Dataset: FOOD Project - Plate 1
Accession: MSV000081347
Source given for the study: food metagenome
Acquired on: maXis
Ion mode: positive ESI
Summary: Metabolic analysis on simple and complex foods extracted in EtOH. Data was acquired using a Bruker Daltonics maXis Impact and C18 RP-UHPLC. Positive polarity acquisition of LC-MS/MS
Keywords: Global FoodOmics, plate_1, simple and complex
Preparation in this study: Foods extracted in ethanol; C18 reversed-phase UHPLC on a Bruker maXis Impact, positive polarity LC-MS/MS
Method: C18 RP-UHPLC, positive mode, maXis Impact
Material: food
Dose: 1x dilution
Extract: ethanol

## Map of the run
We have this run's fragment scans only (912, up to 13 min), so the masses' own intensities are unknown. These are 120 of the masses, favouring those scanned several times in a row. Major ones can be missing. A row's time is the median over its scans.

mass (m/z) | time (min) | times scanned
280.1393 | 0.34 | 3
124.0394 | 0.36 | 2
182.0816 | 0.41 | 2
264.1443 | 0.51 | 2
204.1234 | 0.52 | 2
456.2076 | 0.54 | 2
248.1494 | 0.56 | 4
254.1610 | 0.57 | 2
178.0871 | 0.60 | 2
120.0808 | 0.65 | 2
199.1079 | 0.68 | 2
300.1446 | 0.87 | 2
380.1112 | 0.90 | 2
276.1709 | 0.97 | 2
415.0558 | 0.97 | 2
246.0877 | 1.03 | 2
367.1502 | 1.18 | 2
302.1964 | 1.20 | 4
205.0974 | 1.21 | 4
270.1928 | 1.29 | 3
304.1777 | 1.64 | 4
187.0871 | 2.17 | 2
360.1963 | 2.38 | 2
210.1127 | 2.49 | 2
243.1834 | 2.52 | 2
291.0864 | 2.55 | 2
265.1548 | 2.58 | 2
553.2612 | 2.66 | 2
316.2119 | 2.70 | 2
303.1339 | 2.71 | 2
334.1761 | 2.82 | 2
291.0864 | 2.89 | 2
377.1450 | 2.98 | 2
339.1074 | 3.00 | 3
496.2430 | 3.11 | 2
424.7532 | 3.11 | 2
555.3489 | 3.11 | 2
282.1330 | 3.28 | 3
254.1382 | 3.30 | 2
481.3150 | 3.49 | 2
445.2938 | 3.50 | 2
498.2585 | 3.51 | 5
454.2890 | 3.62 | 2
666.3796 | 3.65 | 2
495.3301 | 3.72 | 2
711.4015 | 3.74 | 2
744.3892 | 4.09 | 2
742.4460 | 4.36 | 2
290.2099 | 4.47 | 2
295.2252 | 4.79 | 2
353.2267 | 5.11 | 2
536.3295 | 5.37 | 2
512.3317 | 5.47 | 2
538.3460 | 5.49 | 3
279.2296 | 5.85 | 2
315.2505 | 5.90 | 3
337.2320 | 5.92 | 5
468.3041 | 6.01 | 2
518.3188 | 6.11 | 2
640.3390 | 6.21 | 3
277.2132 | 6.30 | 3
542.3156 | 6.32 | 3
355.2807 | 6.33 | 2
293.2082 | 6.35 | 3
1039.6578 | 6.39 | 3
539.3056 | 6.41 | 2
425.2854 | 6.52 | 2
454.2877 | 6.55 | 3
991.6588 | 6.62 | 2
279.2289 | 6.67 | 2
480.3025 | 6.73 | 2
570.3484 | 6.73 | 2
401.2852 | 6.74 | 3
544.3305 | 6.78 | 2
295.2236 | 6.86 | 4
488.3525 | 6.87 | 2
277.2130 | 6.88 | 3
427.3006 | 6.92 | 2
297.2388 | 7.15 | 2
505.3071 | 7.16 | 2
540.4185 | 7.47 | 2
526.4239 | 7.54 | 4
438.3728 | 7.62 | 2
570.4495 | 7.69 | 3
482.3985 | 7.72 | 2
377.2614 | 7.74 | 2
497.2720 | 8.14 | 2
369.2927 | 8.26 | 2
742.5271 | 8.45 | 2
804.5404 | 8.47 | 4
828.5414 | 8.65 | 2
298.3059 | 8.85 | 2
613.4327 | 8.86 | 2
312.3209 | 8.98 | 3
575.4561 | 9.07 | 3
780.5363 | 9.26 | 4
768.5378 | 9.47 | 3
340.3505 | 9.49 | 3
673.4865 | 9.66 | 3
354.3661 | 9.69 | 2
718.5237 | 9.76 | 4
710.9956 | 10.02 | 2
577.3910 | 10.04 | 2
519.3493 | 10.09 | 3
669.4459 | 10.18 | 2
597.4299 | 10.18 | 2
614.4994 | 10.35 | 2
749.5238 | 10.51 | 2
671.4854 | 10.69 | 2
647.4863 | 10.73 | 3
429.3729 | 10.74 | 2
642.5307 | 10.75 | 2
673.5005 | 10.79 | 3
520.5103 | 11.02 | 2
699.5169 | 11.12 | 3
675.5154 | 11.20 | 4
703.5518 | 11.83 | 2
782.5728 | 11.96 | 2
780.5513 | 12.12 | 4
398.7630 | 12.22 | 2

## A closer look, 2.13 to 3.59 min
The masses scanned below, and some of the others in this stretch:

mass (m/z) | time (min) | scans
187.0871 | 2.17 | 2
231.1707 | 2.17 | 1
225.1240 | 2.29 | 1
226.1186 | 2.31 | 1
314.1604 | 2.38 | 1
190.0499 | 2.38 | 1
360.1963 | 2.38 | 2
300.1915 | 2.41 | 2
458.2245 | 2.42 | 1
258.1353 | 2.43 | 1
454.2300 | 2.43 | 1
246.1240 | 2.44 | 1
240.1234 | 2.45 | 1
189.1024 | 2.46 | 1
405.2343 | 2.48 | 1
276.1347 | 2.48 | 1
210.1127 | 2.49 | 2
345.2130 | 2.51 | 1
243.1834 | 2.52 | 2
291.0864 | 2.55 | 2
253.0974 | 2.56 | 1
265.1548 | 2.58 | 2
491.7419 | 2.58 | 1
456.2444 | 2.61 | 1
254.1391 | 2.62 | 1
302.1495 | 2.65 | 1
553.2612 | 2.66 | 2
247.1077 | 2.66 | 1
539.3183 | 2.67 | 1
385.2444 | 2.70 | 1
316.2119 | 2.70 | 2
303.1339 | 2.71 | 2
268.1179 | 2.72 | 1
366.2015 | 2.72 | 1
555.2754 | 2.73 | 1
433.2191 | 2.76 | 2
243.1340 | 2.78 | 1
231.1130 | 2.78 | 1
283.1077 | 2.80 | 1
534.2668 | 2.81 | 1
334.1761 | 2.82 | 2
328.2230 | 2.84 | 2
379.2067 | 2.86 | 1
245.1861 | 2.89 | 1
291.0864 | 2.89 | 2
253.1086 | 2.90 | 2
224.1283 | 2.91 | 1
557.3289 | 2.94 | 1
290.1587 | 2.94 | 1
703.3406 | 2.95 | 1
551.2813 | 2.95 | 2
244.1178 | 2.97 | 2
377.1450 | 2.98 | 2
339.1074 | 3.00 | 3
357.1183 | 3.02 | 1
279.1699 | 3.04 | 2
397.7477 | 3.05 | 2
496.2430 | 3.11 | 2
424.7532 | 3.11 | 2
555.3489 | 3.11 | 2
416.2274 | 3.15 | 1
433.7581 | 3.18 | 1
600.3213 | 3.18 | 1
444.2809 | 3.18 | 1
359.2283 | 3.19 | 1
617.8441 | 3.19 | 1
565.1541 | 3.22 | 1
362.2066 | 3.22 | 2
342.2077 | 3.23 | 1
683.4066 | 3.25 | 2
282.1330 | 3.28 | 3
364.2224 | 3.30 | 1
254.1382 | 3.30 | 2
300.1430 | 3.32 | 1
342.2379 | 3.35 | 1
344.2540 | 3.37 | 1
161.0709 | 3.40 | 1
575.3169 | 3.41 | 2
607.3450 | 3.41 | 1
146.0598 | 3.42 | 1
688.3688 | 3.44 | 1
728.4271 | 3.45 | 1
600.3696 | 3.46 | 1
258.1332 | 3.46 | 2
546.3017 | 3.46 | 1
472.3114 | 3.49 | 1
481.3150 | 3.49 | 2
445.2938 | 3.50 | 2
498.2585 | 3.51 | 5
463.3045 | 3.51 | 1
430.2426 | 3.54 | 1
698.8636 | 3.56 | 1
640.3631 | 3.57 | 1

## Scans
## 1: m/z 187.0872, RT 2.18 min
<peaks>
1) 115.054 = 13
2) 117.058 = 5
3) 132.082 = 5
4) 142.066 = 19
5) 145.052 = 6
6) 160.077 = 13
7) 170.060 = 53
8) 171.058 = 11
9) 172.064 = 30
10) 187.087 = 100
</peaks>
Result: C11H11N2O+; most likely C11H10N2O as [M+H]+. No structure assigned.
Peak formulas, by exact mass:
- 115.054 C9H7+ (loss of C2H4N2O)
- 132.082 C9H10N+ (loss of C2HNO)
- 142.066 C10H8N+ (loss of CH3NO)
- 160.077 C10H10NO+ (loss of HCN)
- 170.060 C11H8NO+ (loss of NH3)
- 187.087 precursor

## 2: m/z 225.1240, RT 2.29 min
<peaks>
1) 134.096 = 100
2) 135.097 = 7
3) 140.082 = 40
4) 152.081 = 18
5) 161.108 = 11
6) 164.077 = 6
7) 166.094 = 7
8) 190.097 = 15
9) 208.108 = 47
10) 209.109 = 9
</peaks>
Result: Best ion formula, uncertain: C11H17N2O3+. This scan alone may not settle the call.
Peak formulas, by exact mass:
- 134.096 C9H12N+ (loss of C2H5NO3)
- 161.108 C10H13N2+ (loss of CH2O2 + H2O)

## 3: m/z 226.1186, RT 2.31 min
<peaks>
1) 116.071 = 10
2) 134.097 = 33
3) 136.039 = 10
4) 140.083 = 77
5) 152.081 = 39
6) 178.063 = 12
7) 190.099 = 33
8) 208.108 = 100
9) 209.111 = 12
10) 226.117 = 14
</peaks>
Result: Best ion formula, uncertain: C10H16N3O3+.
Peak formulas, by exact mass:
- 116.071 C5H10NO2+ (loss of C5H6N2O)
- 134.097 C9H12N+ (loss of CH4N2O3)
- 136.039 C7H6NO2+ (loss of C3H10N2O)
- 140.083 C6H10N3O+ (loss of C4H6O2)
- 152.081 C7H10N3O+ (loss of C3H6O2)
- 190.099 C10H12N3O+ (loss of 2 H2O)
- 208.108 C10H14N3O2+ (loss of H2O)
- 226.117 precursor

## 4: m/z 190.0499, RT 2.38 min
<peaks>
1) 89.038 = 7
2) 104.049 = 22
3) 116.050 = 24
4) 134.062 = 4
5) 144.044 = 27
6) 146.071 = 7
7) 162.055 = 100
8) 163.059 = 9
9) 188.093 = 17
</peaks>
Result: Likely Kynurenic acid, O=C(O)c1cc(=O)c2ccccc2[nH]1 (C10H7NO3, [M+H]+). Likely class: Quinolines and derivatives.
Chance of each structure for C10H7NO3 [M+H]+:
- Kynurenic acid, O=C(O)c1cc(=O)c2ccccc2[nH]1: 77%
- 8-hydroxy-2-quinolinecarboxylic acid, O=C(O)c1ccc2cccc(O)c2n1: 5%
- not listed: 18%
Peak formulas, by exact mass:
- 89.038 C7H5+ (loss of C3H3NO3)
- 104.049 C7H6N+ (loss of C3H2O3)
- 116.050 C8H6N+ (loss of C2H2O3)
- 144.044 C9H6NO+ (loss of CH2O2)
- 162.055 C9H8NO2+ (loss of CO)

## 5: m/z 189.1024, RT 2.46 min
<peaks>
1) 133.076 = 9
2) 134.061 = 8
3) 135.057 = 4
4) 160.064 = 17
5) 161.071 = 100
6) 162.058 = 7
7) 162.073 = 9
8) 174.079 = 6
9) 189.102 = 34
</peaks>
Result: C11H13N2O+; most likely C11H12N2O as [M+H]+. No structure assigned.
Peak formulas, by exact mass:
- 133.076 C8H9N2+ (loss of C3H4O)
- 134.061 C8H8NO+ (loss of C3H5N)
- 161.071 C9H9N2O+ (loss of C2H4)
- 189.102 precursor

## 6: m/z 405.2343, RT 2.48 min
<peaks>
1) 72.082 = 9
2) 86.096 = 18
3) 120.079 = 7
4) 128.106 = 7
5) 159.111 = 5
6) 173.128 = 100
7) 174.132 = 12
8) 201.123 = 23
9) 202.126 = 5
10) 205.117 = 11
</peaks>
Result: [M+H]+ of C17H32N4O7; a weak lead is CC(C)CC(NC(=O)C(NC(=O)C(N)CO)C(C)C)C(=O)NC(CO)C(=O)O or something close to it.
Peak formulas, by exact mass:
- 72.082 C4H10N+
- 86.096 C5H12N+
- 120.079 C8H10N+
- 128.106 C7H14NO+
- 159.111 C7H15N2O2+
- 173.128 C8H17N2O2+
- 201.123 C9H17N2O3+
- 205.117 C8H17N2O4+

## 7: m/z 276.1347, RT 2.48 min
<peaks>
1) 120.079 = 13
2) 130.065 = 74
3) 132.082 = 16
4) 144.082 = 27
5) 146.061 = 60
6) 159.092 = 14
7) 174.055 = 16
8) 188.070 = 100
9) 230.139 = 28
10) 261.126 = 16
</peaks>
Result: [M+H]+ of C14H17N3O3; a weak lead is Alanyl-tryptophan, CC(N)C(=O)NC(Cc1c[nH]c2ccccc12)C(=O)O or something close to it.
Chance of each structure for C14H17N3O3 [M+H]+:
- Alanyl-tryptophan, CC(N)C(=O)NC(Cc1c[nH]c2ccccc12)C(=O)O: 37%
- 2-(3-aminopropanoylamino)-3-(1H-indol-3-yl)propanoic acid, NCCC(=O)NC(Cc1c[nH]c2ccccc12)C(=O)O (in silico): 5%
- 2-(ethylcarbamoylamino)-3-(1H-indol-3-yl)propanoic acid, CCNC(=O)NC(Cc1c[nH]c2ccccc12)C(=O)O: 4%
- CNCC(=O)NC(Cc1c[nH]c2ccccc12)C(=O)O: 3%
- not listed: 51%
Peak formulas, by exact mass:
- 120.079 C8H10N+ (loss of C6H8N2O3)
- 130.065 C9H8N+ (loss of C5H10N2O3)
- 144.082 C10H10N+ (loss of C4H8N2O3)
- 146.061 C9H8NO+ (loss of C5H10N2O2)
- 159.092 C10H11N2+ (loss of C4H7NO3)
- 174.055 C10H8NO2+ (loss of C4H10N2O)
- 188.070 C11H10NO2+ (loss of C3H8N2O)

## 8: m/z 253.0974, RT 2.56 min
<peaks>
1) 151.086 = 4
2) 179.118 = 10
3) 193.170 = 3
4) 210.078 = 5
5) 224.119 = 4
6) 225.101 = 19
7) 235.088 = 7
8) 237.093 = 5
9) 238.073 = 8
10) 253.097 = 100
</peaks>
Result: Best ion formula, uncertain: C15H13N2O2+.

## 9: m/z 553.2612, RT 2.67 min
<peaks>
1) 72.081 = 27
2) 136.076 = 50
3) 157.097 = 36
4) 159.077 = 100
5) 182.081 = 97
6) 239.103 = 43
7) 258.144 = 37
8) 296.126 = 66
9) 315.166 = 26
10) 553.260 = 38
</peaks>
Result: C24H37N6O9+; most likely C24H36N6O9 as [M+H]+. No structure assigned.
Chance of each structure for C24H36N6O9 [M+H]+:
- CC(C)C(NC(=O)CNC(=O)C(N)C(C)O)C(=O)NCC(=O)NCC(=O)NC(Cc1ccc(O)cc1)C(=O)O (in silico): 16%
- not listed: 84%
Peak formulas, by exact mass:
- 72.081 C4H10N+
- 136.076 C8H10NO+
- 157.097 C7H13N2O2+
- 159.077 C6H11N2O3+
- 182.081 C9H12NO3+
- 258.144 C11H20N3O4+
- 553.260 precursor

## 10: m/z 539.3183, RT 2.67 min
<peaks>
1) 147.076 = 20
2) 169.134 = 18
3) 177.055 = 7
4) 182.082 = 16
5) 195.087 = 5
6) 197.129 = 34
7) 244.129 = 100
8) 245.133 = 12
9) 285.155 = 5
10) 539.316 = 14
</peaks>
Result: [M+H]+ of C25H42N6O7; a weak lead is CC(C)C(N)C(=O)N1CCCC1C(=O)NC(C(=O)N1CCCC1C(=O)NC(CCC(N)=O)C(=O)O)C(C)C or something close to it.
Peak formulas, by exact mass:
- 147.076 C5H11N2O3+
- 169.134 C9H17N2O+
- 177.055 C10H9O3+
- 182.082 C9H12NO3+
- 197.129 C10H17N2O2+
- 244.129 C10H18N3O4+
- 285.155 C12H21N4O4+
- 539.316 precursor

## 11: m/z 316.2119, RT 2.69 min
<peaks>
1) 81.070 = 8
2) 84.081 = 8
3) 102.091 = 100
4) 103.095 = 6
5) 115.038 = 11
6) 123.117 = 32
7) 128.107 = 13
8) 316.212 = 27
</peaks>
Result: C16H30NO5+; most likely C16H29NO5 as [M+H]+. No structure assigned.
Chance of each structure for C16H29NO5 [M+H]+:
- COC(=O)CCC(=O)OCCN1C(C)(C)CC(O)CC1(C)C: 11%
- CC1(C)CC(OC(=O)CCCC(=O)O)CC(C)(C)N1CCO (in silico): 3%
- COC(=O)CCC(=O)OC1CC(C)(C)N(CCO)C(C)(C)C1 (in silico): 3%
- not listed: 83%
Peak formulas, by exact mass:
- 81.070 C6H9+
- 84.081 C5H10N+
- 102.091 C5H12NO+
- 115.038 C5H7O3+
- 123.117 C9H15+ (loss of C7H15NO5)
- 128.107 C7H14NO+ (loss of C9H16O4)
- 316.212 precursor

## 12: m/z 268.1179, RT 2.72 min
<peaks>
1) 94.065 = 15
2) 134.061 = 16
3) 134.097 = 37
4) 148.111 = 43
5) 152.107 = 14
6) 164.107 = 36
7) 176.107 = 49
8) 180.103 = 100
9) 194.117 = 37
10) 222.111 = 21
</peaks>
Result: Best ion formula, uncertain: C13H18NO5+.
Peak formulas, by exact mass:
- 94.065 C6H8N+ (loss of C7H10O5)
- 134.061 C8H8NO+ (loss of C5H10O4)
- 134.097 C9H12N+ (loss of C4H6O5)
- 148.111 C10H14N+ (loss of C3H4O5)
- 152.107 C9H14NO+ (loss of C4H4O4)
- 164.107 C10H14NO+ (loss of C3H4O4)
- 176.107 C11H14NO+ (loss of C2H4O4)
- 180.103 C10H14NO2+ (loss of C3H4O3)
- 194.117 C11H16NO2+ (loss of C2H2O3)
- 222.111 C12H16NO3+ (loss of CH2O2)

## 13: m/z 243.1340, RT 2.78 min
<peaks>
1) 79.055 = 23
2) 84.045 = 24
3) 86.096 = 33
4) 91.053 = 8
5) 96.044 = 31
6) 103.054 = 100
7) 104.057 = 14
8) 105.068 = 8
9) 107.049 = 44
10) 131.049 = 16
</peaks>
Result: Best ion formula, uncertain: C11H19N2O4+.
Peak formulas, by exact mass:
- 79.055 C6H7+ (loss of C5H12N2O4)
- 84.045 C4H6NO+ (loss of C7H13NO3)
- 86.096 C5H12N+ (loss of C6H7NO4)
- 91.053 C7H7+ (loss of C4H12N2O4)
- 96.044 C5H6NO+ (loss of C6H13NO3)
- 103.054 C8H7+
- 105.068 C8H9+ (loss of C3H10N2O4)
- 107.049 C7H7O+ (loss of C4H12N2O3)
- 131.049 C9H7O+

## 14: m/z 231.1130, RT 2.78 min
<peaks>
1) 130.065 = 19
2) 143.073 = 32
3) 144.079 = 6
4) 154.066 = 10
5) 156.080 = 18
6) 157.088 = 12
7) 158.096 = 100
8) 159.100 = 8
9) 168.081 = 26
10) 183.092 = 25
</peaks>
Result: Likely Tetrahydroharman-3-carboxylic acid, CC1NC(C(=O)O)Cc2c1[nH]c1ccccc21 (C13H14N2O2, [M+H]+).
Chance of each structure for C13H14N2O2 [M+H]+:
- Tetrahydroharman-3-carboxylic acid, CC1NC(C(=O)O)Cc2c1[nH]c1ccccc21: 74%
- CC1NCC(C(=O)O)c2c1[nH]c1ccccc21: 7%
- not listed: 19%
Peak formulas, by exact mass:
- 130.065 C9H8N+ indolylmethyl (quinolinium)
- 154.066 C11H8N+ (loss of C2H7NO2)
- 156.080 C11H10N+ (loss of C2H5NO2)
- 158.096 C11H12N+ (loss of C2H3NO2)
- 168.081 C12H10N+ (loss of CH5NO2)
- 183.092 C12H11N2+ (loss of CH4O2)

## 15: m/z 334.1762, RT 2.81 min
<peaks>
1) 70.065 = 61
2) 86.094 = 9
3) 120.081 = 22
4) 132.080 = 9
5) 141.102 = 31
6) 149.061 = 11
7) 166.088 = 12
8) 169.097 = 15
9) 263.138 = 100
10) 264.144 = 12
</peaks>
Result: Likely Ala-Pro-Phe, CC(N)C(=O)N1CCCC1C(=O)NC(Cc1ccccc1)C(=O)O or a close isomer (C17H23N3O4, [M+H]+).
Peak formulas, by exact mass:
- 70.065 C4H8N+
- 120.081 C8H10N+
- 132.080 C9H10N+
- 141.102 C7H13N2O+ (loss of C10H11NO3)
- 149.061 C9H9O2+ (loss of C8H15N3O2)
- 166.088 C9H12NO2+ (loss of C8H12N2O2)
- 169.097 C8H13N2O2+ (loss of C9H11NO2)
- 263.138 C14H19N2O3+ (loss of C3H5NO)

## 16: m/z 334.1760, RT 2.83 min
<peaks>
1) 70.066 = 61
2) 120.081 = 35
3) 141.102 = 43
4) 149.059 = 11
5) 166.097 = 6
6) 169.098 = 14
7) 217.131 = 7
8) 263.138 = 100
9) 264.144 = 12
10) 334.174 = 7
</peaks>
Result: Likely Ala-Pro-Phe, CC(N)C(=O)N1CCCC1C(=O)NC(Cc1ccccc1)C(=O)O or a close isomer (C17H23N3O4, [M+H]+). Likely class: Polypeptides.
Peak formulas, by exact mass:
- 70.066 C4H8N+
- 120.081 C8H10N+
- 141.102 C7H13N2O+ (loss of C10H11NO3)
- 149.059 C9H9O2+ (loss of C8H15N3O2)
- 166.097 C8H12N3O+ (loss of C9H12O3)
- 169.098 C8H13N2O2+ (loss of C9H11NO2)
- 217.131 C13H17N2O+ (loss of C4H7NO3)
- 263.138 C14H19N2O3+ (loss of C3H5NO)
- 334.174 precursor

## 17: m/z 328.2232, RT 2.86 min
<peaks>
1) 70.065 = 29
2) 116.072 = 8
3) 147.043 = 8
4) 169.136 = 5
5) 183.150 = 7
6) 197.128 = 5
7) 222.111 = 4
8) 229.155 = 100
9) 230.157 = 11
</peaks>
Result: [M+H]+ of C16H29N3O4; a weak lead is Diprotin B, CC(C)CC(NC(=O)C1CCCN1C(=O)C(N)C(C)C)C(=O)O or something close to it.
Chance of each structure for C16H29N3O4 [M+H]+:
- Diprotin B, CC(C)CC(NC(=O)C1CCCN1C(=O)C(N)C(C)C)C(=O)O: 29%
- CCC(C)C(NC(=O)C1CCCN1C(=O)C(N)C(C)C)C(=O)O: 11%
- not listed: 60%
Peak formulas, by exact mass:
- 70.065 C4H8N+
- 116.072 C5H10NO2+
- 147.043 C9H7O2+
- 183.150 C10H19N2O+ (loss of C6H11NO3)
- 197.128 C10H17N2O2+ (loss of C6H13NO2)
- 229.155 C11H21N2O3+ (loss of C5H9NO)

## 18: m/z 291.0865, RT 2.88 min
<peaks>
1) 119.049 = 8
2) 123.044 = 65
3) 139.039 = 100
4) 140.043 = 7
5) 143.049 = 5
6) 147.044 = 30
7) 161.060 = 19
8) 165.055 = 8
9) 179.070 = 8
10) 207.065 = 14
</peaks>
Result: Likely epicatechin, Oc1cc(O)c2c(c1)OC(c1ccc(O)c(O)c1)C(O)C2 (C15H14O6, [M+H]+).
Chance of each structure for C15H14O6 [M+H]+:
- epicatechin, Oc1cc(O)c2c(c1)OC(c1ccc(O)c(O)c1)C(O)C2: 72%
- not listed: 28%
Peak formulas, by exact mass:
- 119.049 C8H7O+ (loss of C7H8O5)
- 123.044 C7H7O2+ (loss of C8H8O4)
- 139.039 C7H7O3+ (loss of C8H8O3)
- 143.049 C10H7O+ (loss of C5H8O5)
- 147.044 C9H7O2+ (loss of C6H8O4)
- 161.060 C10H9O2+ (loss of C5H6O4)
- 165.055 C9H9O3+ (loss of C6H6O3)
- 179.070 C10H11O3+ (loss of C5H4O3)
- 207.065 C11H11O4+ (loss of C4H4O2)

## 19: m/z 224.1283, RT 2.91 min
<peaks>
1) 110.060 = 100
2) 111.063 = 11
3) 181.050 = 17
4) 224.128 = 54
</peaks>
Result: Best ion formula, uncertain: C12H18NO3+. This scan alone may not settle the call.
Peak formulas, by exact mass:
- 110.060 C6H8NO+ (loss of C6H10O2)
- 224.128 precursor

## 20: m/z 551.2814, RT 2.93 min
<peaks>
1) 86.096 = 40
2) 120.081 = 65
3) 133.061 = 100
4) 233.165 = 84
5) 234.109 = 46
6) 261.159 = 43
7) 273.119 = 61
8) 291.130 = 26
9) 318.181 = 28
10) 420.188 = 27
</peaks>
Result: C25H39N6O8+; most likely C25H38N6O8 as [M+H]+. No structure assigned.
Chance of each structure for C25H38N6O8 [M+H]+:
- CCC(C)C(N)C(=O)NC(Cc1ccccc1)C(=O)NCC(=O)NC(C(=O)NC(CC(N)=O)C(=O)O)C(C)O (in silico): 11%
- not listed: 89%
Peak formulas, by exact mass:
- 86.096 C5H12N+
- 120.081 C8H10N+
- 133.061 C4H9N2O3+
- 233.165 C14H21N2O+
- 261.159 C15H21N2O2+

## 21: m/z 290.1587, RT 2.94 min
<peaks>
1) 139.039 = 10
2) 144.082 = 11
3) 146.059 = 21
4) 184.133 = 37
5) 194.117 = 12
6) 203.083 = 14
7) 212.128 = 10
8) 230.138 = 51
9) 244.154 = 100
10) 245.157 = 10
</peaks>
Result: Best ion formula, uncertain: C13H24NO6+.
Peak formulas, by exact mass:
- 139.039 C7H7O3+
- 146.059 C9H8NO+
- 184.133 C10H18NO2+ (loss of C3H6O4)
- 194.117 C11H16NO2+
- 212.128 C11H18NO3+ (loss of C2H6O3)
- 230.138 C11H20NO4+ (loss of C2H4O2)
- 244.154 C12H22NO4+ (loss of CH2O2)

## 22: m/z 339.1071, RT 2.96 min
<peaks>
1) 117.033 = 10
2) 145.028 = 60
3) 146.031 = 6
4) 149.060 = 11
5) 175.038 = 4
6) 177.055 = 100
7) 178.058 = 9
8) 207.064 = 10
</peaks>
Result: Composition C16H19O8+; not identified further.
Peak formulas, by exact mass:
- 117.033 C8H5O+
- 145.028 C9H5O2+ (loss of C7H14O6)
- 149.060 C9H9O2+ (loss of C7H10O6)
- 175.038 C10H7O3+ (loss of C6H12O5)
- 177.055 C10H9O3+ (loss of C6H10O5)
- 207.064 C11H11O4+ (loss of C5H8O4)

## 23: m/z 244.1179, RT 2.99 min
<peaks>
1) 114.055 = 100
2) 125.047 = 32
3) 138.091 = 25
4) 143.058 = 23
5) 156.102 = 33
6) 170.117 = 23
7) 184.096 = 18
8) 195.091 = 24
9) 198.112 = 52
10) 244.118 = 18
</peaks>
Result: Composition C11H18NO5+; not identified further.
Peak formulas, by exact mass:
- 114.055 C5H8NO2+ (loss of C6H10O3)
- 138.091 C8H12NO+ (loss of C3H6O4)
- 156.102 C8H14NO2+ (loss of C3H4O3)
- 170.117 C9H16NO2+ (loss of C2H2O3)
- 184.096 C9H14NO3+ (loss of C2H4O2)
- 198.112 C10H16NO3+ (loss of CH2O2)
- 244.118 precursor

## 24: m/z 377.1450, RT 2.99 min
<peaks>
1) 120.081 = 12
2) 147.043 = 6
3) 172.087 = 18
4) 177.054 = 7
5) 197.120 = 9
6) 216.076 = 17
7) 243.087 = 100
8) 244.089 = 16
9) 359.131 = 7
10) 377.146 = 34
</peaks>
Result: Likely Riboflavin, Cc1cc2nc3c(=O)[nH]c(=O)nc-3n(CC(O)C(O)C(O)CO)c2cc1C (C17H20N4O6, [M+H]+).
Chance of each structure for C17H20N4O6 [M+H]+:
- Riboflavin, Cc1cc2nc3c(=O)[nH]c(=O)nc-3n(CC(O)C(O)C(O)CO)c2cc1C: 88%
- not listed: 12%
Peak formulas, by exact mass:
- 120.081 C8H10N+
- 147.043 C9H7O2+
- 172.087 C10H10N3+
- 177.054 C10H9O3+
- 216.076 C11H10N3O2+ (loss of C6H11NO4)
- 359.131 C17H19N4O5+ (loss of H2O)
- 377.146 precursor

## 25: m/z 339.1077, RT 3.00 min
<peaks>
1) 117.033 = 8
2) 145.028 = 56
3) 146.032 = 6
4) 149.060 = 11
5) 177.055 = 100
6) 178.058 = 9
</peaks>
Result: Composition C16H19O8+; not identified further.
Peak formulas, by exact mass:
- 117.033 C8H5O+
- 145.028 C9H5O2+ (loss of C7H14O6)
- 149.060 C9H9O2+ (loss of C7H10O6)
- 177.055 C10H9O3+ (loss of C6H10O5)

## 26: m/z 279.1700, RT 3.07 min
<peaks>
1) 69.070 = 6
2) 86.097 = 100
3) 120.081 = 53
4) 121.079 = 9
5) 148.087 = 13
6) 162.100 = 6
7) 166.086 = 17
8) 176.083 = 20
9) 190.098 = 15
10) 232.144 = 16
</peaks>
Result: [M+H]+ of C15H22N2O3; a weak lead is H-Ile-Phe, CCC(C)C(N)C(=O)NC(Cc1ccccc1)C(=O)O or something close to it. Likely class: Carboxylic acids and derivatives.
Chance of each structure for C15H22N2O3 [M+H]+:
- H-Leu-Phe-OH, CC(C)CC(N)C(=O)NC(Cc1ccccc1)C(=O)O: 26%
- H-Ile-Phe, CCC(C)C(N)C(=O)NC(Cc1ccccc1)C(=O)O: 26%
- 2-(2-aminohexanoylamino)-3-phenylpropanoic acid, CCCCC(N)C(=O)NC(Cc1ccccc1)C(=O)O: 3%
- not listed: 45%
Peak formulas, by exact mass:
- 69.070 C5H9+
- 86.097 C5H12N+ (loss of C10H11NO3)
- 120.081 C8H10N+ (loss of C7H13NO3)
- 166.086 C9H12NO2+ (loss of C6H11NO)

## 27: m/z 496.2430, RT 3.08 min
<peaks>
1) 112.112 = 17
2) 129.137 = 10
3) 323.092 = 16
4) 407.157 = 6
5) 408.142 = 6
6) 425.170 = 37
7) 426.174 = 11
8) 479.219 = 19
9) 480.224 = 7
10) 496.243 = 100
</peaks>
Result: C27H34N3O6+; most likely C27H33N3O6 as [M+H]+. No structure assigned.
Chance of each structure for C27H33N3O6 [M+H]+:
- COc1ccc2cc1Oc1cc(cc(OC)c1O)C=CC(=O)NCCCCNCCCNC(=O)C=C2: 11%
- COc1cc2cc(OC)c1C=CC(=O)NCCCCNCCCNC(=O)C=Cc1ccc(O)c(c1)O2: 9%
- COc1c2ccc(c1OC)Oc1cc(ccc1O)C=CC(=O)NCCCNCCCCNC(=O)C=C2: 8%
- not listed: 72%
Peak formulas, by exact mass:
- 112.112 C7H14N+
- 129.137 C7H17N2+
- 323.092 C19H15O5+ (loss of C8H19N3O)
- 407.157 C23H23N2O5+ (loss of C4H11NO)
- 408.142 C23H22NO6+ (loss of C4H12N2)
- 425.170 C23H25N2O6+ (loss of C4H9N)
- 479.219 C27H31N2O6+ (loss of NH3)

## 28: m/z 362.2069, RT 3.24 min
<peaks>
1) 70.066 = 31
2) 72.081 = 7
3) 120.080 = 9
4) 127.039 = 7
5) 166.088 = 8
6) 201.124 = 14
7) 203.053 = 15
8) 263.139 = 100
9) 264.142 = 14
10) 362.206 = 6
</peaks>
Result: C19H28N3O4+; most likely C19H27N3O4 as [M+H]+. No structure assigned.
Chance of each structure for C19H27N3O4 [M+H]+:
- Val-Pro-Phe, CC(C)C(N)C(=O)N1CCCC1C(=O)NC(Cc1ccccc1)C(=O)O: 40%
- Val-Phe-Pro, CC(C)C(N)C(=O)NC(Cc1ccccc1)C(=O)N1CCCC1C(=O)O: 14%
- CC(C)C(N)C(=O)N1CCC(C(=O)NC(C(=O)O)c2ccccc2)CC1: 11%
- Phe-Pro-Val, CC(C)C(NC(=O)C1CCCN1C(=O)C(N)Cc1ccccc1)C(=O)O: 6%
- not listed: 29%
Peak formulas, by exact mass:
- 70.066 C4H8N+
- 72.081 C4H10N+
- 120.080 C8H10N+
- 127.039 C6H7O3+
- 201.124 C9H17N2O3+ (loss of C10H11NO)
- 263.139 C14H19N2O3+ (loss of C5H9NO)
- 362.206 precursor

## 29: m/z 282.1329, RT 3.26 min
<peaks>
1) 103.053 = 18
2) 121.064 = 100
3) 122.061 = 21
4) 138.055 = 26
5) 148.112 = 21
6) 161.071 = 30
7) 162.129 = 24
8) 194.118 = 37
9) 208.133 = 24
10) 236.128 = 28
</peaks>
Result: C14H20NO5+; most likely C14H19NO5 as [M+H]+. No structure assigned.
Peak formulas, by exact mass:
- 103.053 C8H7+ (loss of C6H13NO5)
- 121.064 C8H9O+ (loss of C6H11NO4)
- 122.061 C7H8NO+ (loss of C7H12O4)
- 138.055 C7H8NO2+ (loss of C7H12O3)
- 148.112 C10H14N+ (loss of C4H6O5)
- 162.129 C11H16N+ (loss of C3H4O5)
- 194.118 C11H16NO2+ (loss of C3H4O3)
- 208.133 C12H18NO2+ (loss of C2H2O3)
- 236.128 C13H18NO3+ (loss of CH2O2)

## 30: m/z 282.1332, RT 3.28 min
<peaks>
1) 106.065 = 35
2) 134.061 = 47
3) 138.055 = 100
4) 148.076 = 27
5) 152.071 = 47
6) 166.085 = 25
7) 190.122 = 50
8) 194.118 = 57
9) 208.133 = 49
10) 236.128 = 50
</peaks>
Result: C14H20NO5+; most likely C14H19NO5 as [M+H]+. No structure assigned.
Peak formulas, by exact mass:
- 106.065 C7H8N+ (loss of C7H12O5)
- 134.061 C8H8NO+ (loss of C6H12O4)
- 138.055 C7H8NO2+ (loss of C7H12O3)
- 148.076 C9H10NO+ (loss of C5H10O4)
- 152.071 C8H10NO2+ (loss of C6H10O3)
- 166.085 C9H12NO2+ (loss of C5H8O3)
- 190.122 C12H16NO+ (loss of C2H4O4)
- 194.118 C11H16NO2+ (loss of C3H4O3)
- 208.133 C12H18NO2+ (loss of C2H2O3)
- 236.128 C13H18NO3+ (loss of CH2O2)

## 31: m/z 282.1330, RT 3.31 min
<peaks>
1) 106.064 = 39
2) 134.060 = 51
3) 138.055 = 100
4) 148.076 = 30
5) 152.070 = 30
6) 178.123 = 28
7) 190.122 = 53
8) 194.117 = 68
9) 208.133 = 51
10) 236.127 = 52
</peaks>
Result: C14H20NO5+; most likely C14H19NO5 as [M+H]+. No structure assigned.
Peak formulas, by exact mass:
- 106.064 C7H8N+ (loss of C7H12O5)
- 134.060 C8H8NO+ (loss of C6H12O4)
- 138.055 C7H8NO2+ (loss of C7H12O3)
- 148.076 C9H10NO+ (loss of C5H10O4)
- 152.070 C8H10NO2+ (loss of C6H10O3)
- 178.123 C11H16NO+ (loss of C3H4O4)
- 190.122 C12H16NO+ (loss of C2H4O4)
- 194.117 C11H16NO2+ (loss of C3H4O3)
- 208.133 C12H18NO2+ (loss of C2H2O3)
- 236.127 C13H18NO3+ (loss of CH2O2)

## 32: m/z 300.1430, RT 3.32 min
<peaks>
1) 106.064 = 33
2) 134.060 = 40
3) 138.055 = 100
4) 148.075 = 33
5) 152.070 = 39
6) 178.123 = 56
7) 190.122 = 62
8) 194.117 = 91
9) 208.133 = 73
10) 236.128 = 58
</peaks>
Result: Best ion formula, uncertain: C14H22NO6+.
Peak formulas, by exact mass:
- 106.064 C7H8N+ (loss of C7H14O6)
- 134.060 C8H8NO+ (loss of C6H14O5)
- 138.055 C7H8NO2+ (loss of C7H14O4)
- 148.075 C9H10NO+ (loss of C5H12O5)
- 152.070 C8H10NO2+ (loss of C6H12O4)
- 178.123 C11H16NO+ (loss of C3H6O5)
- 190.122 C12H16NO+ (loss of C2H6O5)
- 194.117 C11H16NO2+ (loss of C3H6O4)
- 208.133 C12H18NO2+ (loss of C2H4O4)
- 236.128 C13H18NO3+ (loss of CH2O2 + H2O)

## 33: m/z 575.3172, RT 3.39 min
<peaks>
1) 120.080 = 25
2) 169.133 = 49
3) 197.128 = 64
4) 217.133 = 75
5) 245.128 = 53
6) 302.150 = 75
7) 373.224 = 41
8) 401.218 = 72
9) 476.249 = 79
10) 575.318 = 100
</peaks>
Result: Likely CC(C)C(N)C(=O)N1CCCC1C(=O)NC(Cc1ccccc1)C(=O)NCC(=O)NC(C(=O)NCC(=O)O)C(C)C or a close isomer (C28H42N6O7, [M+H]+).
Peak formulas, by exact mass:
- 120.080 C8H10N+
- 169.133 C9H17N2O+
- 197.128 C10H17N2O2+
- 217.133 C13H17N2O+
- 245.128 C14H17N2O2+
- 476.249 C23H34N5O6+ (loss of C5H9NO)
- 575.318 precursor

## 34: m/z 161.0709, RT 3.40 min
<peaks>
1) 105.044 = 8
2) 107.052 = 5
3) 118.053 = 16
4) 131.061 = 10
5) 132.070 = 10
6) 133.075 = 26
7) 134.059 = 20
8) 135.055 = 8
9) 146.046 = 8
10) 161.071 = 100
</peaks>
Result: C9H9N2O+; most likely C9H8N2O as [M+H]+. No structure assigned.
Peak formulas, by exact mass:
- 105.044 C6H5N2+ (loss of C3H4O)
- 131.061 C8H7N2+ (loss of CH2O)
- 133.075 C8H9N2+ (loss of CO)
- 134.059 C8H8NO+ (loss of HCN)
- 135.055 C7H7N2O+ (loss of C2H2)
- 161.071 precursor

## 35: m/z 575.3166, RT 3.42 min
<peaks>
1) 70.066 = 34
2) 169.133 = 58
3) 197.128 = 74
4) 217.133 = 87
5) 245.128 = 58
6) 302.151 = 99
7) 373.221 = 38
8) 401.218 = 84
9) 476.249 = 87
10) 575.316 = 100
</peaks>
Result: Likely CC(C)C(N)C(=O)N1CCCC1C(=O)NC(Cc1ccccc1)C(=O)NCC(=O)NC(C(=O)NCC(=O)O)C(C)C or a close isomer (C28H42N6O7, [M+H]+).
Peak formulas, by exact mass:
- 70.066 C4H8N+
- 169.133 C9H17N2O+
- 197.128 C10H17N2O2+
- 217.133 C13H17N2O+
- 245.128 C14H17N2O2+
- 476.249 C23H34N5O6+ (loss of C5H9NO)
- 575.316 precursor

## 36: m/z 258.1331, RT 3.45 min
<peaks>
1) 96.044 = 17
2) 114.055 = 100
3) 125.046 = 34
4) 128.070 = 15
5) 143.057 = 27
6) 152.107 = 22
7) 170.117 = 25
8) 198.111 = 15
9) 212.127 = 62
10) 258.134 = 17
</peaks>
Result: C12H20NO5+; most likely C12H19NO5 as [M+H]+. No structure assigned.
Peak formulas, by exact mass:
- 96.044 C5H6NO+ (loss of C7H14O4)
- 114.055 C5H8NO2+ (loss of C7H12O3)
- 128.070 C6H10NO2+ (loss of C6H10O3)
- 152.107 C9H14NO+ (loss of C3H6O4)
- 170.117 C9H16NO2+ (loss of C3H4O3)
- 198.111 C10H16NO3+ (loss of C2H4O2)
- 212.127 C11H18NO3+ (loss of CH2O2)
- 258.134 precursor

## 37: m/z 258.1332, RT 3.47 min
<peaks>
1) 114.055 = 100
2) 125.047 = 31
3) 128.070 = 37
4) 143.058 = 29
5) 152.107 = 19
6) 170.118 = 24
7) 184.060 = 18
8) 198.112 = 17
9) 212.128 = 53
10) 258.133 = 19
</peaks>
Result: C12H20NO5+; most likely C12H19NO5 as [M+H]+. No structure assigned. Likely class: Carboxylic acids and derivatives.
Peak formulas, by exact mass:
- 114.055 C5H8NO2+ (loss of C7H12O3)
- 128.070 C6H10NO2+ (loss of C6H10O3)
- 152.107 C9H14NO+ (loss of C3H6O4)
- 170.118 C9H16NO2+ (loss of C3H4O3)
- 184.060 C8H10NO4+ (loss of C4H10O)
- 198.112 C10H16NO3+ (loss of C2H4O2)
- 212.128 C11H18NO3+ (loss of CH2O2)
- 258.133 precursor

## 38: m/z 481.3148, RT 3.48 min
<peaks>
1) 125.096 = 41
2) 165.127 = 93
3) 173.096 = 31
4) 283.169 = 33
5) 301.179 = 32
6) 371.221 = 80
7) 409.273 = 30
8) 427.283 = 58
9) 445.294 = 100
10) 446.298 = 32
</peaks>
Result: Likely Ecdysterone, CC(C)(O)CCC(O)C(C)(O)C1CCC2(O)C3=CC(=O)C4CC(O)C(O)CC4(C)C3CCC12C (C27H44O7, [M+H]+).
Chance of each structure for C27H44O7 [M+H]+:
- Ecdysterone, CC(C)(O)CCC(O)C(C)(O)C1CCC2(O)C3=CC(=O)C4CC(O)C(O)CC4(C)C3CCC12C: 75%
- CC(C)(O)CCC(O)C(C)(O)C1CCC(=O)C23CC(=O)C4CC(O)C(O)CC4(C)C2CCC13C: 3%
- not listed: 22%
Peak formulas, by exact mass:
- 125.096 C8H13O+
- 165.127 C11H17O+
- 173.096 C12H13O+
- 409.273 C27H37O3+
- 427.283 C27H39O4+ (loss of 3 H2O)
- 445.294 C27H41O5+ (loss of 2 H2O)

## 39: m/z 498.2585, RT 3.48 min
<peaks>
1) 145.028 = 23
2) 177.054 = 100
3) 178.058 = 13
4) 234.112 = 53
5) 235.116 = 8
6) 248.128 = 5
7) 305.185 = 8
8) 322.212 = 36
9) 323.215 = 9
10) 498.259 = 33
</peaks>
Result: [M+H]+ of C27H35N3O6: Di-feruloyl-spermidine, COc1cc(C=CC(=O)NCCCCNCCCNC(=O)C=Cc2ccc(O)c(OC)c2)ccc1O, or an isomer much like it. Likely class: Phenols.
Chance of each structure for C27H35N3O6 [M+H]+:
- Di-feruloyl-spermidine, COc1cc(C=CC(=O)NCCCCNCCCNC(=O)C=Cc2ccc(O)c(OC)c2)ccc1O: 41%
- COc1cc(C=CC(=O)NCCCN(CCCCN)C(=O)C=Cc2ccc(O)c(OC)c2)ccc1O: 14%
- COc1cc(C=CC(=O)NCCCCN(CCCN)C(=O)C=Cc2ccc(O)c(OC)c2)ccc1O: 10%
- not listed: 35%
Peak formulas, by exact mass:
- 145.028 C9H5O2+
- 177.054 C10H9O3+
- 234.112 C13H16NO3+
- 248.128 C14H18NO3+
- 498.259 precursor

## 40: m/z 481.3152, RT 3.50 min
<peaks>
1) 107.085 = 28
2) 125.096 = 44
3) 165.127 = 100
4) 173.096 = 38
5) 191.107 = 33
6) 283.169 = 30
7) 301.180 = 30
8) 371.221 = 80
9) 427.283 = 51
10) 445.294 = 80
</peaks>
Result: Likely Ecdysterone, CC(C)(O)CCC(O)C(C)(O)C1CCC2(O)C3=CC(=O)C4CC(O)C(O)CC4(C)C3CCC12C (C27H44O7, [M+H]+).
Chance of each structure for C27H44O7 [M+H]+:
- Ecdysterone, CC(C)(O)CCC(O)C(C)(O)C1CCC2(O)C3=CC(=O)C4CC(O)C(O)CC4(C)C3CCC12C: 75%
- CC(C)(O)CCC(O)C(C)(O)C1CCC(=O)C23CC(=O)C4CC(O)C(O)CC4(C)C2CCC13C: 3%
- not listed: 22%
Peak formulas, by exact mass:
- 107.085 C8H11+
- 125.096 C8H13O+
- 165.127 C11H17O+
- 173.096 C12H13O+
- 191.107 C12H15O2+
- 427.283 C27H39O4+ (loss of 3 H2O)
- 445.294 C27H41O5+ (loss of 2 H2O)

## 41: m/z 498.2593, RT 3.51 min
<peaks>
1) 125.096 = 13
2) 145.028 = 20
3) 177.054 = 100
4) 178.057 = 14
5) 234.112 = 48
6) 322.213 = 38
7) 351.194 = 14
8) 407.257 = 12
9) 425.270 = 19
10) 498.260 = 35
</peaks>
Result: Likely Di-feruloyl-spermidine, COc1cc(C=CC(=O)NCCCCNCCCNC(=O)C=Cc2ccc(O)c(OC)c2)ccc1O (C27H35N3O6, [M+H]+).
Chance of each structure for C27H35N3O6 [M+H]+:
- Di-feruloyl-spermidine, COc1cc(C=CC(=O)NCCCCNCCCNC(=O)C=Cc2ccc(O)c(OC)c2)ccc1O: 78%
- COc1cc(C=CC(=O)NCCCCN(CCCN)C(=O)C=Cc2ccc(O)c(OC)c2)ccc1O: 6%
- COc1cc(C=CC(=O)NCCCN(CCCCN)C(=O)C=Cc2ccc(O)c(OC)c2)ccc1O: 6%
- COc1cc(C=CC(=O)N(CCCCNCCCN)C(=O)C=Cc2ccc(O)c(OC)c2)ccc1O: 4%
- not listed: 6%
Peak formulas, by exact mass:
- 125.096 C8H13O+
- 145.028 C9H5O2+
- 177.054 C10H9O3+ feruloyl acylium
- 234.112 C13H16NO3+ (piece *CCCNC(=O)C=Cc1ccc(O)c(OC)c1)
- 498.260 precursor

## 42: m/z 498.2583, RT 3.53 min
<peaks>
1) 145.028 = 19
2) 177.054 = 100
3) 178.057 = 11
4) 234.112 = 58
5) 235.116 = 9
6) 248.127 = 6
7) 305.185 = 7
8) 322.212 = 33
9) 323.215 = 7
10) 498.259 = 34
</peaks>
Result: [M+H]+ of C27H35N3O6: Di-feruloyl-spermidine, COc1cc(C=CC(=O)NCCCCNCCCNC(=O)C=Cc2ccc(O)c(OC)c2)ccc1O, or an isomer much like it.
Chance of each structure for C27H35N3O6 [M+H]+:
- Di-feruloyl-spermidine, COc1cc(C=CC(=O)NCCCCNCCCNC(=O)C=Cc2ccc(O)c(OC)c2)ccc1O: 41%
- COc1cc(C=CC(=O)NCCCN(CCCCN)C(=O)C=Cc2ccc(O)c(OC)c2)ccc1O: 14%
- COc1cc(C=CC(=O)NCCCCN(CCCN)C(=O)C=Cc2ccc(O)c(OC)c2)ccc1O: 10%
- not listed: 35%
Peak formulas, by exact mass:
- 145.028 C9H5O2+
- 177.054 C10H9O3+
- 234.112 C13H16NO3+
- 248.127 C14H18NO3+
- 498.259 precursor

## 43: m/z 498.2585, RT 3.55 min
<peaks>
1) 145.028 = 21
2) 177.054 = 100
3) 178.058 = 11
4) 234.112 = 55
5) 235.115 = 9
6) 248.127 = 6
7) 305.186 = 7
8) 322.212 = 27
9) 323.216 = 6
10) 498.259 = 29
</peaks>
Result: [M+H]+ of C27H35N3O6: Di-feruloyl-spermidine, COc1cc(C=CC(=O)NCCCCNCCCNC(=O)C=Cc2ccc(O)c(OC)c2)ccc1O, or an isomer much like it.
Chance of each structure for C27H35N3O6 [M+H]+:
- Di-feruloyl-spermidine, COc1cc(C=CC(=O)NCCCCNCCCNC(=O)C=Cc2ccc(O)c(OC)c2)ccc1O: 41%
- COc1cc(C=CC(=O)NCCCN(CCCCN)C(=O)C=Cc2ccc(O)c(OC)c2)ccc1O: 14%
- COc1cc(C=CC(=O)NCCCCN(CCCN)C(=O)C=Cc2ccc(O)c(OC)c2)ccc1O: 10%
- not listed: 35%
Peak formulas, by exact mass:
- 145.028 C9H5O2+
- 177.054 C10H9O3+
- 234.112 C13H16NO3+
- 248.127 C14H18NO3+
- 322.212 C17H28N3O3+ (loss of C10H8O3)
- 498.259 precursor

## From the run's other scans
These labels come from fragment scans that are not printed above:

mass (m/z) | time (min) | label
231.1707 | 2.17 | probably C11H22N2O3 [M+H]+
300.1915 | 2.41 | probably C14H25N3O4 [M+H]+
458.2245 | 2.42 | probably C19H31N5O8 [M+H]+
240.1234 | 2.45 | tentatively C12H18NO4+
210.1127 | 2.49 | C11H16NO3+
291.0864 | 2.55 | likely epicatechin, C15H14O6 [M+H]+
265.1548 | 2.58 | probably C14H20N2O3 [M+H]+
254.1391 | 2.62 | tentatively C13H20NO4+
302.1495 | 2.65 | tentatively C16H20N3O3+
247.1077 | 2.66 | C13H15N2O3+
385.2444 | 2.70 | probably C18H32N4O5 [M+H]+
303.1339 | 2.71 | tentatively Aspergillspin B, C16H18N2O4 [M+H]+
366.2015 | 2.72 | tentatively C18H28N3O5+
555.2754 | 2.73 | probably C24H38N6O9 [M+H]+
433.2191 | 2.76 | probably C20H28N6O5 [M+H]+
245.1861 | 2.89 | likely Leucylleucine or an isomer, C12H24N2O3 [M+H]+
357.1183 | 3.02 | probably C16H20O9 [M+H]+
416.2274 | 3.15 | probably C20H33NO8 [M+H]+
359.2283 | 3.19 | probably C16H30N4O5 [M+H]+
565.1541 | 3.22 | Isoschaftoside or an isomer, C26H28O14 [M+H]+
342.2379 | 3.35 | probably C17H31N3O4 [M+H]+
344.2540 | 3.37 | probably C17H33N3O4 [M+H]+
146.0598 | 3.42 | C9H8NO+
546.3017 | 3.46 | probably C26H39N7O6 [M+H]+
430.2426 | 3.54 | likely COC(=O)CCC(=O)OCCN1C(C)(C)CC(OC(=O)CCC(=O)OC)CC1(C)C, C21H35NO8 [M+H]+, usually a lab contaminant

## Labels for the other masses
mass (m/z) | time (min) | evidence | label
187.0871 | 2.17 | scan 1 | probably C11H10N2O [M+H]+
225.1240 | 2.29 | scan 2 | tentatively C11H17N2O3+
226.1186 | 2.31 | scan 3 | tentatively C10H16N3O3+
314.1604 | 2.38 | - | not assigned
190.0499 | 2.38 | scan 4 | likely Kynurenic acid, C10H7NO3 [M+H]+
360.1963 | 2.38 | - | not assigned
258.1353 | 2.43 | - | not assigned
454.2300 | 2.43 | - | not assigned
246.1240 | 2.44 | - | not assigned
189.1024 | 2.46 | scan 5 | probably C11H12N2O [M+H]+
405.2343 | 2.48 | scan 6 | tentatively CC(C)CC(NC(=O)C(NC(=O)C(N)CO)C(C)C)C(=O)NC(CO)C(=O)O or an isomer, C17H32N4O7 [M+H]+
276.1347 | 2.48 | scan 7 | tentatively Alanyl-tryptophan or an isomer, C14H17N3O3 [M+H]+
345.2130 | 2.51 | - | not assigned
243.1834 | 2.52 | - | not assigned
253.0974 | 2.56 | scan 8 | tentatively C15H13N2O2+
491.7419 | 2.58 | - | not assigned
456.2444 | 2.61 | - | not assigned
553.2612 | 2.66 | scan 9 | probably C24H36N6O9 [M+H]+
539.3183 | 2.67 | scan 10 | tentatively CC(C)C(N)C(=O)N1CCCC1C(=O)NC(C(=O)N1CCCC1C(=O)NC(CCC(N)=O)C(=O)O)C(C)C or an isomer, C25H42N6O7 [M+H]+
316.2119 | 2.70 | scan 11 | probably C16H29NO5 [M+H]+
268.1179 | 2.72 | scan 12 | tentatively C13H18NO5+
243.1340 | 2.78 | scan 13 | tentatively C11H19N2O4+
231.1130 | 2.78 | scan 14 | likely Tetrahydroharman-3-carboxylic acid, C13H14N2O2 [M+H]+
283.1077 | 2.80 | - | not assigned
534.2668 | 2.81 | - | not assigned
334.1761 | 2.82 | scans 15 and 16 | likely Ala-Pro-Phe or an isomer, C17H23N3O4 [M+H]+
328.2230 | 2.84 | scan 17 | tentatively Diprotin B or an isomer, C16H29N3O4 [M+H]+
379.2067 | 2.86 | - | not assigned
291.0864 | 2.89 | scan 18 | likely epicatechin, C15H14O6 [M+H]+
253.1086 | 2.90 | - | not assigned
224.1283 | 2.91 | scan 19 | tentatively C12H18NO3+
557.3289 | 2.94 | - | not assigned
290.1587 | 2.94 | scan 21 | tentatively C13H24NO6+
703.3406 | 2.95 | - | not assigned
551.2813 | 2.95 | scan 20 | probably C25H38N6O8 [M+H]+
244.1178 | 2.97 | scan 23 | C11H18NO5+
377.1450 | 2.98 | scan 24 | likely Riboflavin, C17H20N4O6 [M+H]+
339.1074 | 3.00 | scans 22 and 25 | C16H19O8+
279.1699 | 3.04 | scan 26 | tentatively H-Ile-Phe or an isomer, C15H22N2O3 [M+H]+
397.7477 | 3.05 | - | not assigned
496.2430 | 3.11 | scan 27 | probably C27H33N3O6 [M+H]+
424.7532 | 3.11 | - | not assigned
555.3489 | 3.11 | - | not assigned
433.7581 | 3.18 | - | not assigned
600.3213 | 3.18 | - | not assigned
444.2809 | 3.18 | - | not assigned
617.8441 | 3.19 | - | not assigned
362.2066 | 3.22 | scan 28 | probably C19H27N3O4 [M+H]+
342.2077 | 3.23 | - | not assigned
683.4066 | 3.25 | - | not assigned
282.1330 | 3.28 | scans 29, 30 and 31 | probably C14H19NO5 [M+H]+
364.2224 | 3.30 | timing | probably [M+Na]+ of the molecule that gives 342.2379 (C17H31N3O4)
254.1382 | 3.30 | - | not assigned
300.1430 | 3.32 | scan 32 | tentatively C14H22NO6+
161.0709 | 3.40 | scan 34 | probably C9H8N2O [M+H]+
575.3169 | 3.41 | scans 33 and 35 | likely CC(C)C(N)C(=O)N1CCCC1C(=O)NC(Cc1ccccc1)C(=O)NCC(=O)NC(C(=O)NCC(=O)O)C(C)C or an isomer, C28H42N6O7 [M+H]+
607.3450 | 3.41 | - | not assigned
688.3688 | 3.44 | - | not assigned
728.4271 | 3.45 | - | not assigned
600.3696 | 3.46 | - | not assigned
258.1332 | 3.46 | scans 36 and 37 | probably C12H19NO5 [M+H]+
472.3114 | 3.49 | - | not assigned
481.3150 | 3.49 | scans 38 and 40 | likely Ecdysterone, C27H44O7 [M+H]+
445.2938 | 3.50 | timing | probably [M+H-2H2O]+ of the molecule that gives 481.3150 (likely Ecdysterone)
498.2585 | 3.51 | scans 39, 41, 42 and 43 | Di-feruloyl-spermidine or an isomer, C27H35N3O6 [M+H]+
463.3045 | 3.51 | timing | probably [M+H-H2O]+ of the molecule that gives 481.3150 (likely Ecdysterone)
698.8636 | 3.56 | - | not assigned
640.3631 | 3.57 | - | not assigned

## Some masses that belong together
- At 3.35 min, 2 masses probably come from one molecule, C17H31N3O4: 342.2379 [M+H]+ and 364.2224 [M+Na]+.
- At 3.49 min, 3 masses probably come from one molecule, likely Ecdysterone (C27H44O7): 481.3150 [M+H]+, 463.3045 [M+H-H2O]+ and 445.2938 [M+H-2H2O]+.